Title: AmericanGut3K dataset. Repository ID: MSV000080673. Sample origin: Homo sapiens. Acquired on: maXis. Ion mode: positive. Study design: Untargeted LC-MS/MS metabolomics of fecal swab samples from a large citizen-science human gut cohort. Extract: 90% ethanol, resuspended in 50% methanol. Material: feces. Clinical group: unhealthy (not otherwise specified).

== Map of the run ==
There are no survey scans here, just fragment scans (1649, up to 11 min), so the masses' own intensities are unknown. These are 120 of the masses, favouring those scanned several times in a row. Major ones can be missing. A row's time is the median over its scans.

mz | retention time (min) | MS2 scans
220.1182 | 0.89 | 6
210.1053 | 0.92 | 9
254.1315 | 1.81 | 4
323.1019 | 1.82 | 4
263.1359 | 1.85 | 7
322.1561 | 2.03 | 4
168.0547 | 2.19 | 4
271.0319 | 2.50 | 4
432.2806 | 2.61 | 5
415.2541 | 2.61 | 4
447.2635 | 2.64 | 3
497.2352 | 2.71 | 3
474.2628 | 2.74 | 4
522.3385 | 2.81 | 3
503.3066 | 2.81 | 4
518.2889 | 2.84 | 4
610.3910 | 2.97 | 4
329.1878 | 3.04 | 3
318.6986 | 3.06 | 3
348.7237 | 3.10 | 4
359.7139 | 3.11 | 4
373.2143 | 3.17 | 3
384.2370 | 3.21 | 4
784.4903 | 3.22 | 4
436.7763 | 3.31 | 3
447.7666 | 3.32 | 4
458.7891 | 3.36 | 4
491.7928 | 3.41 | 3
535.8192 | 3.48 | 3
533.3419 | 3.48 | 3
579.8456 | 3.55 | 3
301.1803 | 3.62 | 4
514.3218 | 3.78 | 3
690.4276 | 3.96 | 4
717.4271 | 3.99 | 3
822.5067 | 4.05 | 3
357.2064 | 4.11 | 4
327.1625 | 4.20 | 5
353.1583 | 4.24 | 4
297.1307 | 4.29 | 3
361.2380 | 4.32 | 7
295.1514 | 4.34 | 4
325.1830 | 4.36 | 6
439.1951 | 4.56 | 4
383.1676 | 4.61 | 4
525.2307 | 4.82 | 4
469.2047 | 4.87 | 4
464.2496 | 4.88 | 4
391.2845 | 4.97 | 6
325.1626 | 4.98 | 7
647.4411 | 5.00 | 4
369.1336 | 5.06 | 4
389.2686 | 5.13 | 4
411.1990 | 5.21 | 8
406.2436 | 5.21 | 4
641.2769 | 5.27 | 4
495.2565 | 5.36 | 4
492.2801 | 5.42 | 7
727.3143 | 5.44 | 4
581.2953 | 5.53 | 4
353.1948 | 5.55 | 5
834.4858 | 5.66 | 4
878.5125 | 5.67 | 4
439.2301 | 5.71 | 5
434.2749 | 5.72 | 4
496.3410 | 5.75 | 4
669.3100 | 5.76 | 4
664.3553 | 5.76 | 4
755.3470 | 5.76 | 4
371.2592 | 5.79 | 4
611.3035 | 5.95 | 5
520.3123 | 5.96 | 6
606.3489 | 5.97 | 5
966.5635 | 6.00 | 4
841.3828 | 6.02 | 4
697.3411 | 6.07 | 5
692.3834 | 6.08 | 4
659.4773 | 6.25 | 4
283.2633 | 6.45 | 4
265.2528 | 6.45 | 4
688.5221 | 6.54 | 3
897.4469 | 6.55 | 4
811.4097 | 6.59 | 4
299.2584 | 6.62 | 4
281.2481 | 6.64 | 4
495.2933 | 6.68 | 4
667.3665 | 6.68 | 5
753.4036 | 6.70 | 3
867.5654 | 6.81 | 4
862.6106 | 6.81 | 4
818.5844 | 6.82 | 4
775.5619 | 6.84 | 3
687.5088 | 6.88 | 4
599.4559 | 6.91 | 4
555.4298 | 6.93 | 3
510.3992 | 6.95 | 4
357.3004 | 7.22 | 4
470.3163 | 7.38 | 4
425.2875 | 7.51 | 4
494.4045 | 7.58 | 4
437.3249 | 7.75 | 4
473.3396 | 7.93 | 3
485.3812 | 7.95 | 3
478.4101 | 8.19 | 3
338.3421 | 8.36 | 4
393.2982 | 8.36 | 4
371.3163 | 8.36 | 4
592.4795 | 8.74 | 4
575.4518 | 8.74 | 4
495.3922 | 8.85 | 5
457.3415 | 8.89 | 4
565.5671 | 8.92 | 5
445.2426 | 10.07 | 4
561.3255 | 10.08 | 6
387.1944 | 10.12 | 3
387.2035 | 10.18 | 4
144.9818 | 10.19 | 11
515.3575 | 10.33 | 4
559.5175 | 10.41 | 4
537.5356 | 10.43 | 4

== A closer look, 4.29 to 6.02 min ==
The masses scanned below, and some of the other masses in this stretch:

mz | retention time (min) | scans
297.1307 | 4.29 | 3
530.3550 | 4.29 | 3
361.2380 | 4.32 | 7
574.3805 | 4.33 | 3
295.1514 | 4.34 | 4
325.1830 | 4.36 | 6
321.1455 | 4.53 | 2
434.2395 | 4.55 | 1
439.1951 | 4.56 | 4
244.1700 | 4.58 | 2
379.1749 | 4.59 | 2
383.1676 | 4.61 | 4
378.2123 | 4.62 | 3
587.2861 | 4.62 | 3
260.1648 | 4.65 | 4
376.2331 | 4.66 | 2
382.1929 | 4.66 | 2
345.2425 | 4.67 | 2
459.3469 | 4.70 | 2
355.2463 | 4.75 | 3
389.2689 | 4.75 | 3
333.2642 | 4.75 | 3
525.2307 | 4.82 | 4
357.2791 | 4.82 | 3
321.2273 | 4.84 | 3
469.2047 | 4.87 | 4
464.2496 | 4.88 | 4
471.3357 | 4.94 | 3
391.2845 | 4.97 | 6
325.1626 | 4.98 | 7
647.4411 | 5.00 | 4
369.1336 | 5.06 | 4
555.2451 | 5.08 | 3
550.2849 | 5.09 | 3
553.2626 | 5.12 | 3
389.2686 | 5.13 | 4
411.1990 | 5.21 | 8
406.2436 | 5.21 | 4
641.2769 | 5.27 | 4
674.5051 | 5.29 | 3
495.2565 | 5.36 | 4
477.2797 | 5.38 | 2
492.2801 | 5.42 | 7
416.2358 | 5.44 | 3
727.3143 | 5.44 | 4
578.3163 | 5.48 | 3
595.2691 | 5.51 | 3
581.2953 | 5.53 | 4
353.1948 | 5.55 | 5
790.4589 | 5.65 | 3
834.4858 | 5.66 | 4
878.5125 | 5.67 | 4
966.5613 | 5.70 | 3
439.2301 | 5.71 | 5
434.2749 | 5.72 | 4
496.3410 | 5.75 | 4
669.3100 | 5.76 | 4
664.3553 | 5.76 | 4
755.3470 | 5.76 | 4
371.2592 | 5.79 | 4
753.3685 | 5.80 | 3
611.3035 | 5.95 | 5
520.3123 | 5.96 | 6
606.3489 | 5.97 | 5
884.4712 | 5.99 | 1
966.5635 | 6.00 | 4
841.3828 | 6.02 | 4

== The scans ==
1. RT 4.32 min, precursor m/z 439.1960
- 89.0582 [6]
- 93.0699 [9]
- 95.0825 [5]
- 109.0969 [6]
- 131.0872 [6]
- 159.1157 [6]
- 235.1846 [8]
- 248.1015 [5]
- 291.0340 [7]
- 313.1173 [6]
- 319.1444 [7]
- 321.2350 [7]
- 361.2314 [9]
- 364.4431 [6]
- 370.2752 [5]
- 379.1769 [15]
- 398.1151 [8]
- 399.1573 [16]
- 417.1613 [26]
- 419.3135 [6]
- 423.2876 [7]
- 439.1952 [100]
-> Ion formula probably C20H32NaO9+. This scan alone may not settle the call.

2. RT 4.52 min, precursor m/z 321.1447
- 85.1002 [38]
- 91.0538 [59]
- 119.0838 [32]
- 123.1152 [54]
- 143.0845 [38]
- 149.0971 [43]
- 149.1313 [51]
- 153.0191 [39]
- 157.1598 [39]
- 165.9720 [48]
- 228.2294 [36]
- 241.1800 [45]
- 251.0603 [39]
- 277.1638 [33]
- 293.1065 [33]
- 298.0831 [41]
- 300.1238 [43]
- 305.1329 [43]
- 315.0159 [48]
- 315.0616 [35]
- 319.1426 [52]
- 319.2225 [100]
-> Fragments with one fitting formula: 143.0845 C11H11+, 91.0538 C7H7+, 85.1002 C6H13+. Possible markers: 91.0538 (benzyl or tropylium).

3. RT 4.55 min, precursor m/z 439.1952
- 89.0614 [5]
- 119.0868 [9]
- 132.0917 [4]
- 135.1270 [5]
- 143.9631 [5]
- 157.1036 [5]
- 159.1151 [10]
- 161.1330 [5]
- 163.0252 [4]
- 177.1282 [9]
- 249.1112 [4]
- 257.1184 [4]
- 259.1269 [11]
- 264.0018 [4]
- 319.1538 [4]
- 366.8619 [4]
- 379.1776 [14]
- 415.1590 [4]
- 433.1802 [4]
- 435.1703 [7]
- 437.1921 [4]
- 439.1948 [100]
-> Ion formula probably C20H32NaO9+. This scan alone may not settle the call.

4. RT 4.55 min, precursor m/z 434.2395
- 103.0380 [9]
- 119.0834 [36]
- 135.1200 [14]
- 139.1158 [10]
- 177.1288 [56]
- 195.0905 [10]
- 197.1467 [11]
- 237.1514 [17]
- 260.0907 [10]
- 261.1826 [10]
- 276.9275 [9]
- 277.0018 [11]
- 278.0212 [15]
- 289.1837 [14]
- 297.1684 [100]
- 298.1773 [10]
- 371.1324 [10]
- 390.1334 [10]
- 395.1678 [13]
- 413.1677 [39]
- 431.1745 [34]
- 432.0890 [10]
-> Ion formula probably C20H36NO9+. This scan alone may not settle the call. Some main peaks are unassigned, so the spectrum may be mixed.

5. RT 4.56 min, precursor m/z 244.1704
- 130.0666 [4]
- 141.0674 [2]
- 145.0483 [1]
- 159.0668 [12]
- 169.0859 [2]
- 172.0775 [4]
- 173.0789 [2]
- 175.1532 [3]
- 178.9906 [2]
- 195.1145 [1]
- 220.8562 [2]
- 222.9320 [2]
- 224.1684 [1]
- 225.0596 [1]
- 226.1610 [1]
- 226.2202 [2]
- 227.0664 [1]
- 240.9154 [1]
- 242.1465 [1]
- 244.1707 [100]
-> Tentatively HHQ, CCCCCCCc1cc(=O)c2ccccc2[nH]1 or a related isomer (C16H21NO, [M+H]+).

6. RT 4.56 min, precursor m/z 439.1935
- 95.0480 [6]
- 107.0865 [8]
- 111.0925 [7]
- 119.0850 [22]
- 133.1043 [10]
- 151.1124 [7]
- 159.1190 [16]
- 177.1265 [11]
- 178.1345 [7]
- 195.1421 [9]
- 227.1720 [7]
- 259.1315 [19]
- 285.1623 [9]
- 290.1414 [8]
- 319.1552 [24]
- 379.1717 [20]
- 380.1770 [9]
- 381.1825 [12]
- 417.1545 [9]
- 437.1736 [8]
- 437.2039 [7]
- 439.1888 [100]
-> Precursor loses C2H4O2 to 379.1717, C6H12O6 to 259.1315. Fragments with one fitting formula: 151.1124 C10H15O+, 119.0850 C9H11+.

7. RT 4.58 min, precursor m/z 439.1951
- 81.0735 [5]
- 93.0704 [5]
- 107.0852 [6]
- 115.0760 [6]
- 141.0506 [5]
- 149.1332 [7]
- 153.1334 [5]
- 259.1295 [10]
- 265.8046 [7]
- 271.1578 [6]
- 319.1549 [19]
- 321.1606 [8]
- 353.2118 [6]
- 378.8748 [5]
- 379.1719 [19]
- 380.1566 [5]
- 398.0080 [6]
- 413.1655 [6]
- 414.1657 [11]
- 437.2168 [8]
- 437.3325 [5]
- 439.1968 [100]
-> Ion formula probably C22H31O9+.

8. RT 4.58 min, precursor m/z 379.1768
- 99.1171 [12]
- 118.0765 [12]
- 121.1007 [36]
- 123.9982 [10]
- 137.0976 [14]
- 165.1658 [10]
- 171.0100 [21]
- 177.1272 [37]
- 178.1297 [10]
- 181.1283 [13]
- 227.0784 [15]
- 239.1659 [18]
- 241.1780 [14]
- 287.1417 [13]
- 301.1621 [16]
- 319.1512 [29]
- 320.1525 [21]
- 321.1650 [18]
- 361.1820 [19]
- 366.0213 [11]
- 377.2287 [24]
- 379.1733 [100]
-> Composition C20H27O7+; not identified further. This scan alone may not settle the call.

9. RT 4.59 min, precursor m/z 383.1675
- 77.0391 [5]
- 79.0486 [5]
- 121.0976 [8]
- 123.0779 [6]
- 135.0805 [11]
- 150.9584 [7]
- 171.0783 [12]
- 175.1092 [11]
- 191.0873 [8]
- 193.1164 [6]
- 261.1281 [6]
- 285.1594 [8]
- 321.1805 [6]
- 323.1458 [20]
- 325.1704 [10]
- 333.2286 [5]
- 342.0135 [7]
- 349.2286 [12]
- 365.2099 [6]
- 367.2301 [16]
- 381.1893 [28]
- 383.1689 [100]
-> Ion formula probably C17H28NaO8+. This scan alone may not settle the call.

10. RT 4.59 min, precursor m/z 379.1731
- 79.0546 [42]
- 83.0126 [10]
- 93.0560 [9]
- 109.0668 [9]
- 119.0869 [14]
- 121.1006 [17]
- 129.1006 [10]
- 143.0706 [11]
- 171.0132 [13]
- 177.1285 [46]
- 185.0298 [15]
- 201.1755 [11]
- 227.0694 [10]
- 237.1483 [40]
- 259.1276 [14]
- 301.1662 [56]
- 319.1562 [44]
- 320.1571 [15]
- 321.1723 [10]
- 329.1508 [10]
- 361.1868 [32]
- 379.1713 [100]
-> Fragments with one fitting formula: 143.0706 C7H11O3+, 121.1006 C9H13+, 83.0126 C4H3O2+, 79.0546 C6H7+.

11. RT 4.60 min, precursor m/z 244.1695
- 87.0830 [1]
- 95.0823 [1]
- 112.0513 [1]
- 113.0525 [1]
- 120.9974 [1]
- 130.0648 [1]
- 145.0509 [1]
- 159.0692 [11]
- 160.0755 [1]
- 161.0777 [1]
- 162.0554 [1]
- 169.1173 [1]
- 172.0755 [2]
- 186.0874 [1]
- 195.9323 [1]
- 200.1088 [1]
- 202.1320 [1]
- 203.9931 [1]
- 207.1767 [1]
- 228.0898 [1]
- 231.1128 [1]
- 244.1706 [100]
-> Tentatively HHQ, CCCCCCCc1cc(=O)c2ccccc2[nH]1 (C16H21NO, [M+H]+).

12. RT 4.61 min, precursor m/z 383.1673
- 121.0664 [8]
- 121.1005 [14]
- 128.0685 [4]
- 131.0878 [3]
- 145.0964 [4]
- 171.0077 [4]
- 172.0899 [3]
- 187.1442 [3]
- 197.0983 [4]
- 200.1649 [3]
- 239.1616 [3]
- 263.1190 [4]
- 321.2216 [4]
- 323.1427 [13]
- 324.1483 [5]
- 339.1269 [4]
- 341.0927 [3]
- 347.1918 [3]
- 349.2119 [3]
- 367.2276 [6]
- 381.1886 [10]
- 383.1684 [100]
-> Ion formula probably C17H28NaO8+. This scan alone may not settle the call.

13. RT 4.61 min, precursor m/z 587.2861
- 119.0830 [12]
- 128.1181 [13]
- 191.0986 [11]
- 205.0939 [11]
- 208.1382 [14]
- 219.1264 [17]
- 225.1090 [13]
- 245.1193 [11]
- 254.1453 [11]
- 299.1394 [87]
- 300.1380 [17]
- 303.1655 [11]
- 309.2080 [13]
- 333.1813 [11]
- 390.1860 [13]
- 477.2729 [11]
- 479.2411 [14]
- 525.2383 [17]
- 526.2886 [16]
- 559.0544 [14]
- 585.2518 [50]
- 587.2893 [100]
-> Ion formula probably C33H39N4O6+. This scan alone may not settle the call.
Chance of each structure for C33H38N4O6 [M+H]+: CC=C1C(=Cc2[nH]c(C=c3[nH]c(=CC4=NC(=O)C(CC)=C4C)c(C)c3CCC(=O)O)c(CCC(=O)O)c2C)N=C(O)C1C 0.15 | CCC1=C(C)C(C=c2[nH]c(=Cc3[nH]c(C=C4NC(=O)C(C)=C4CC)c(C)c3CCC(=O)O)c(CCC(=O)O)c2C)=NC1=O 0.07 | not listed 0.78
Assigned peaks: 587.2893 = precursor | 525.2383 = C32H33N2O5+ (loss of CH6N2O) | 477.2729 = C29H37N2O4+ | 390.1860 = C28H24NO+ | 333.1813 = C18H25N2O4+ | 303.1655 = C12H23N4O5+ | 300.1380 = C21H18NO+ | 299.1394 = C17H19N2O3+ | 245.1193 = C18H15N+• | 225.1090 = C7H17N2O6+ | 128.1181 = C6H14N3+

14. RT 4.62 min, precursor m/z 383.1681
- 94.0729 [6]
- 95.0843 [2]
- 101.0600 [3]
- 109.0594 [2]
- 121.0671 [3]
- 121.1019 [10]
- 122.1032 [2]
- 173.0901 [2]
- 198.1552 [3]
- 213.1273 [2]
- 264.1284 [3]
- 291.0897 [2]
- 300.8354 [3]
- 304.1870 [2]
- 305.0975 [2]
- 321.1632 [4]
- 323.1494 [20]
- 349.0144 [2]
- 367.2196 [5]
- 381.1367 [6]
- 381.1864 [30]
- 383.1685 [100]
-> Ion formula probably C17H28NaO8+. This scan alone may not settle the call.

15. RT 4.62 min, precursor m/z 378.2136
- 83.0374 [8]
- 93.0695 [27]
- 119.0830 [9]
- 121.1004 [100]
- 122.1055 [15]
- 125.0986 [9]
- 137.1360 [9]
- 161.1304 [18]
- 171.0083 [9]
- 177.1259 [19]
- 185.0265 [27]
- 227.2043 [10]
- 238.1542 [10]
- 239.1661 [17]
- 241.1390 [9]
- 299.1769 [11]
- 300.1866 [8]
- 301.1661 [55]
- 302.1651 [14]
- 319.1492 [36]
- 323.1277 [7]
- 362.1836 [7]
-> Ion formula probably C17H32NO8+. This scan alone may not settle the call.

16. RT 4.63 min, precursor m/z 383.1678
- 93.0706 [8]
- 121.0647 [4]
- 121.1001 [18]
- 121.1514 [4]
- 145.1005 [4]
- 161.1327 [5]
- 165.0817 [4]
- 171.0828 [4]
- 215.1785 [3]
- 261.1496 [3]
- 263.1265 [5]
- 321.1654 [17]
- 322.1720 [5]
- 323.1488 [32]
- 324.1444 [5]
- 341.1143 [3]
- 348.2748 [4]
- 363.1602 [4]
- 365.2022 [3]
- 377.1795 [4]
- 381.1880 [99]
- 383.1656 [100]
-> C17H28NaO8+; most likely C17H28O8 as [M+Na]+. No structure assigned.

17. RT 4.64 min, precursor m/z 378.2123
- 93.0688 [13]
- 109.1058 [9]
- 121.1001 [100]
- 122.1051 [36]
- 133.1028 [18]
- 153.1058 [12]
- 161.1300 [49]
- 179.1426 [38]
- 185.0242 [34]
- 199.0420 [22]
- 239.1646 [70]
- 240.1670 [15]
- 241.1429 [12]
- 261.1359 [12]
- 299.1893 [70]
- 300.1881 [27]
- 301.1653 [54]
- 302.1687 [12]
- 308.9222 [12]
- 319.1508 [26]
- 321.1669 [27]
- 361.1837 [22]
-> Elutes with scan 16, and together they fit one molecule, C17H28O8, as [M+Na]+ there and [M+NH4]+ here. That would make the ion C17H32NO8+.

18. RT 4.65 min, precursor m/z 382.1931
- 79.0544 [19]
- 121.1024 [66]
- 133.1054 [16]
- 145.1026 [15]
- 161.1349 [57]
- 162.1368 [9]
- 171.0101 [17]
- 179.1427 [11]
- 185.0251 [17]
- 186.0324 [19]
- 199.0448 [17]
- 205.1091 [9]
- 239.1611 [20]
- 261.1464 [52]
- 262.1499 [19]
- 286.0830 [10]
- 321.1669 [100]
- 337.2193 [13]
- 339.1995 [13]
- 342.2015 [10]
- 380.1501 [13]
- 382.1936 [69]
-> Fragments with one fitting formula: 79.0544 C6H7+.

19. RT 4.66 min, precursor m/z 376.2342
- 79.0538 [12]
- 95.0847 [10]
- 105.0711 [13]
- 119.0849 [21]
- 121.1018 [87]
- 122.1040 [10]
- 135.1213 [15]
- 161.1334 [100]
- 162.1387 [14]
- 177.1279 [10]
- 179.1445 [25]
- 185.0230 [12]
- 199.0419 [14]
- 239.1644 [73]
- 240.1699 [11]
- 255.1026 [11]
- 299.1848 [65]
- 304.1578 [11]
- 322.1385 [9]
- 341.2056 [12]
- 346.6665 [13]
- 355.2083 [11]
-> Composition C18H34NO7+; not identified further. This scan alone may not settle the call.

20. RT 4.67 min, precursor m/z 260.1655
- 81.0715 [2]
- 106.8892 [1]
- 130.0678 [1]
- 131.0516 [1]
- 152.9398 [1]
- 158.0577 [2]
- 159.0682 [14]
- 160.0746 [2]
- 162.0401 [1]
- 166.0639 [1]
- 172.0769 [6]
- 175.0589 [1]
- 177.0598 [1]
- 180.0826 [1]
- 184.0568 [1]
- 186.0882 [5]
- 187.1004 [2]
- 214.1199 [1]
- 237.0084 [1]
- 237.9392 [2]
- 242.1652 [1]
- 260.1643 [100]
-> C16H22NO2+; most likely C16H21NO2 as [M+H]+. No structure assigned.

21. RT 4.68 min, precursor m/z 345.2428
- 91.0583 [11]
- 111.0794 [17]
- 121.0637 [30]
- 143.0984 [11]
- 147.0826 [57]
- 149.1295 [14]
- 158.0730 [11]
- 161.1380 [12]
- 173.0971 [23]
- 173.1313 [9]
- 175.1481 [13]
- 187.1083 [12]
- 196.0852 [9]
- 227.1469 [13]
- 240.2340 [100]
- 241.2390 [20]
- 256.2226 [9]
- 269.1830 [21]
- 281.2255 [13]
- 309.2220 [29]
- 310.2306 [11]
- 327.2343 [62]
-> Composition C22H33O3+; not identified further. Some main peaks are unassigned, so the spectrum may be mixed.

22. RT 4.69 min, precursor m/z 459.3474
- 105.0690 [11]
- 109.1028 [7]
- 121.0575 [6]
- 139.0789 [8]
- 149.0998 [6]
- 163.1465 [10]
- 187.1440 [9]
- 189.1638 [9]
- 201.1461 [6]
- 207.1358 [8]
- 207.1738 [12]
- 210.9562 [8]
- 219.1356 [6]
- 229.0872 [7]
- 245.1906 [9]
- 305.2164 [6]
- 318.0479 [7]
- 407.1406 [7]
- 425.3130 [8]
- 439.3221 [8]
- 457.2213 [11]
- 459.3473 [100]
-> Ion formula probably C29H47O4+.

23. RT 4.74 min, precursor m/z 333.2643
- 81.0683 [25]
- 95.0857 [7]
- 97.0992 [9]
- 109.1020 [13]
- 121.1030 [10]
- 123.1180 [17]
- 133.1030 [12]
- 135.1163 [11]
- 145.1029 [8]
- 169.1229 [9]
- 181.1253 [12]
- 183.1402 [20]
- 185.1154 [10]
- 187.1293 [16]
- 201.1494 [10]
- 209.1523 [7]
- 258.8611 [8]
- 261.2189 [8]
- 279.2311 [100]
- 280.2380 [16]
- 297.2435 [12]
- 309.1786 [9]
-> C18H37O5+; most likely C18H36O5 as [M+H]+. No structure assigned. This scan alone may not settle the call.
Assigned peaks: 297.2435 = C18H33O3+ (loss of 2 H2O) | 279.2311 = C18H31O2+ (loss of 3 H2O) | 169.1229 = C10H17O2+ | 135.1163 = C10H15+ | 95.0857 = C7H11+

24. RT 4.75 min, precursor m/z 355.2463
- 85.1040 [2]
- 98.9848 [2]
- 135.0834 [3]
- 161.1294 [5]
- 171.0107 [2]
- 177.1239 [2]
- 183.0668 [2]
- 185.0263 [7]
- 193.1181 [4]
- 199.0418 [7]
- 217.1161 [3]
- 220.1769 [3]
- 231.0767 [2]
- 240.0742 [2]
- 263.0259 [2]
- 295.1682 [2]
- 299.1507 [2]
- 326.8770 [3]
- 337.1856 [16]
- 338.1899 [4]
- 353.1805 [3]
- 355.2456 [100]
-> Elutes with scan 23, and together they fit one molecule, C18H36O5, as [M+H]+ there and [M+Na]+ here. The ion is then C18H36NaO5+.

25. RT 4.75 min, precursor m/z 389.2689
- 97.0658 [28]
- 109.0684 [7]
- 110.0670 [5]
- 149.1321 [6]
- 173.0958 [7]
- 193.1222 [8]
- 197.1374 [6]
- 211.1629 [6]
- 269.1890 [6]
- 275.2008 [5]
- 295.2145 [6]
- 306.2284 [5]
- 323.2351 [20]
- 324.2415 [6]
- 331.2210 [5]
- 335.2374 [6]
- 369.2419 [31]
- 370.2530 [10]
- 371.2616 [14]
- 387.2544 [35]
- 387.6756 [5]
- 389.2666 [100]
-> Composition C24H37O4+; not identified further.

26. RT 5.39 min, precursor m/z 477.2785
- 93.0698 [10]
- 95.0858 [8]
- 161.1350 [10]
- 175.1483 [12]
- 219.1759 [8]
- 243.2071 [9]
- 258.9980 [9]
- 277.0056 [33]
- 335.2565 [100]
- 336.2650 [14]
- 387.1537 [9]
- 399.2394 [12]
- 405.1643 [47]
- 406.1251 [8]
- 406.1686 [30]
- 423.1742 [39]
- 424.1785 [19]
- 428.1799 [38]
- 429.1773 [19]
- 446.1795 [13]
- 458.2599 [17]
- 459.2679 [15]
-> Precursor loses H2O to 459.2679. Fragments with one fitting formula: 95.0858 C7H11+, 93.0698 C7H9+.

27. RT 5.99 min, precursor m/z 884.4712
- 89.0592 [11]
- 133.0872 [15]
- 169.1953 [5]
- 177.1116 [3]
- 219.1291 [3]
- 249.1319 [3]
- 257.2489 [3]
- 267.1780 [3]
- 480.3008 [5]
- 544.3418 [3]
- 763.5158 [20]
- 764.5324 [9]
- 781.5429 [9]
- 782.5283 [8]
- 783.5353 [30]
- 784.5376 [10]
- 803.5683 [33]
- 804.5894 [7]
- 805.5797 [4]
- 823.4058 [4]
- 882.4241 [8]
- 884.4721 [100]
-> Fragments with one fitting formula: 169.1953 C12H25+, 89.0592 C4H9O2+. Possible markers: 89.0592 (polyethylene glycol unit).

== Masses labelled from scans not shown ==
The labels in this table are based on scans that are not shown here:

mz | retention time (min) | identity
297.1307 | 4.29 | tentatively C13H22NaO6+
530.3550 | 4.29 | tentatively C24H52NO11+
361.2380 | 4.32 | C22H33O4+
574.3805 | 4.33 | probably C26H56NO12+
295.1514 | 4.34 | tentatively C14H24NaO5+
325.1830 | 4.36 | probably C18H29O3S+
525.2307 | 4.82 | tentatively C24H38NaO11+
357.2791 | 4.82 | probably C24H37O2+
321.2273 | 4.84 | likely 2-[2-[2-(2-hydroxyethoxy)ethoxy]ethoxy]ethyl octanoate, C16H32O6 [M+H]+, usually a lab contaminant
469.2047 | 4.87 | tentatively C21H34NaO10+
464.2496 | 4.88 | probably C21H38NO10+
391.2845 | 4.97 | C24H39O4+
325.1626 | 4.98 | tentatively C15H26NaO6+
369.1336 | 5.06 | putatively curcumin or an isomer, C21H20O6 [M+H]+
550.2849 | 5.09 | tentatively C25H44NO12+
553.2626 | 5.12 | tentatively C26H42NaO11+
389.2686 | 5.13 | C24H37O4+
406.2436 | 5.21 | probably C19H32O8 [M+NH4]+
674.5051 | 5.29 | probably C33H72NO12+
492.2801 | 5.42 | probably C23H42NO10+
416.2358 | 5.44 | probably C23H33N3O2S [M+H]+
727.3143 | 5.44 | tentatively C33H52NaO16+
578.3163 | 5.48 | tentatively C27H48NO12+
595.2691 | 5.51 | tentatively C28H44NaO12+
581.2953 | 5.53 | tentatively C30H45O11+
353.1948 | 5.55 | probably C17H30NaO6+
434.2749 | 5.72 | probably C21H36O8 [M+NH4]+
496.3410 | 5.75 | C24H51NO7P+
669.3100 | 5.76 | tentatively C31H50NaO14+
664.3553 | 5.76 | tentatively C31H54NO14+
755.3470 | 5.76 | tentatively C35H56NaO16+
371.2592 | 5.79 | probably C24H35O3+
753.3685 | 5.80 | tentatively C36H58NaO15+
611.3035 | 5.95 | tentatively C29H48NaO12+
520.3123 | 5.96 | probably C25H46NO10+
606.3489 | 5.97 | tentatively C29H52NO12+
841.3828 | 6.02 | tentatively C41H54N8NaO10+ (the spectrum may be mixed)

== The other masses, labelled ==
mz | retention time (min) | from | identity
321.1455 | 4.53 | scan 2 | unlabelled
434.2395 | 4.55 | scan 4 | tentatively C20H36NO9+ (the spectrum may be mixed)
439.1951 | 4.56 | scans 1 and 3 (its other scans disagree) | tentatively C20H32NaO9+
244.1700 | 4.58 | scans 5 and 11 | tentatively HHQ or an isomer, C16H21NO [M+H]+
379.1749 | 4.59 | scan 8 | probably C20H27O7+
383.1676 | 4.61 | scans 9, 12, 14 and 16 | probably C17H28O8 [M+Na]+
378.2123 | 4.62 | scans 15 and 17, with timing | probably [M+NH4]+ of the molecule that gives 383.1676 (C17H28O8)
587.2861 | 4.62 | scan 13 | tentatively C33H39N4O6+
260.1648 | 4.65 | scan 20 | probably C16H21NO2 [M+H]+
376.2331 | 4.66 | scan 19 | probably C18H34NO7+
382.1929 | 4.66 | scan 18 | unlabelled
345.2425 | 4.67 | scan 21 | probably C22H33O3+ (the spectrum may be mixed)
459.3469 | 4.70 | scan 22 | tentatively C29H47O4+
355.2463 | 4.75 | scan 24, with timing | probably [M+Na]+ of the molecule that gives 333.2642 (C18H36O5)
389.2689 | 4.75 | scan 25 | probably C24H37O4+
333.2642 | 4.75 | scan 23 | probably C18H36O5 [M+H]+
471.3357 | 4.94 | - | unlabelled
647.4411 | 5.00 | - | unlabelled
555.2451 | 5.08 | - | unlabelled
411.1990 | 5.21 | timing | probably [M+Na]+ of the molecule that gives 406.2436 (C19H32O8)
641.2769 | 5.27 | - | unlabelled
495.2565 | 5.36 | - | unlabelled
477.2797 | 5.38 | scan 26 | unlabelled
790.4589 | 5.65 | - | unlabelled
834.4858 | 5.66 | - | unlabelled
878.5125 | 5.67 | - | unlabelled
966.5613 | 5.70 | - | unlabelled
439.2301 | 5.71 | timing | probably [M+Na]+ of the molecule that gives 434.2749 (C21H36O8)
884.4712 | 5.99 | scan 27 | unlabelled
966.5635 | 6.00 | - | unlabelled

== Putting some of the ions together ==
- At 4.61 min, 2 masses probably come from one molecule, C17H28O8: 383.1676 [M+Na]+ and 378.2123 [M+NH4]+.
- At 4.75 min, 2 masses probably come from one molecule, C18H36O5: 333.2642 [M+H]+ and 355.2463 [M+Na]+.
- At 5.21 min, 2 masses probably come from one molecule, C19H32O8: 406.2436 [M+NH4]+ and 411.1990 [M+Na]+.
- At 5.72 min, 2 masses probably come from one molecule, C21H36O8: 434.2749 [M+NH4]+ and 439.2301 [M+Na]+.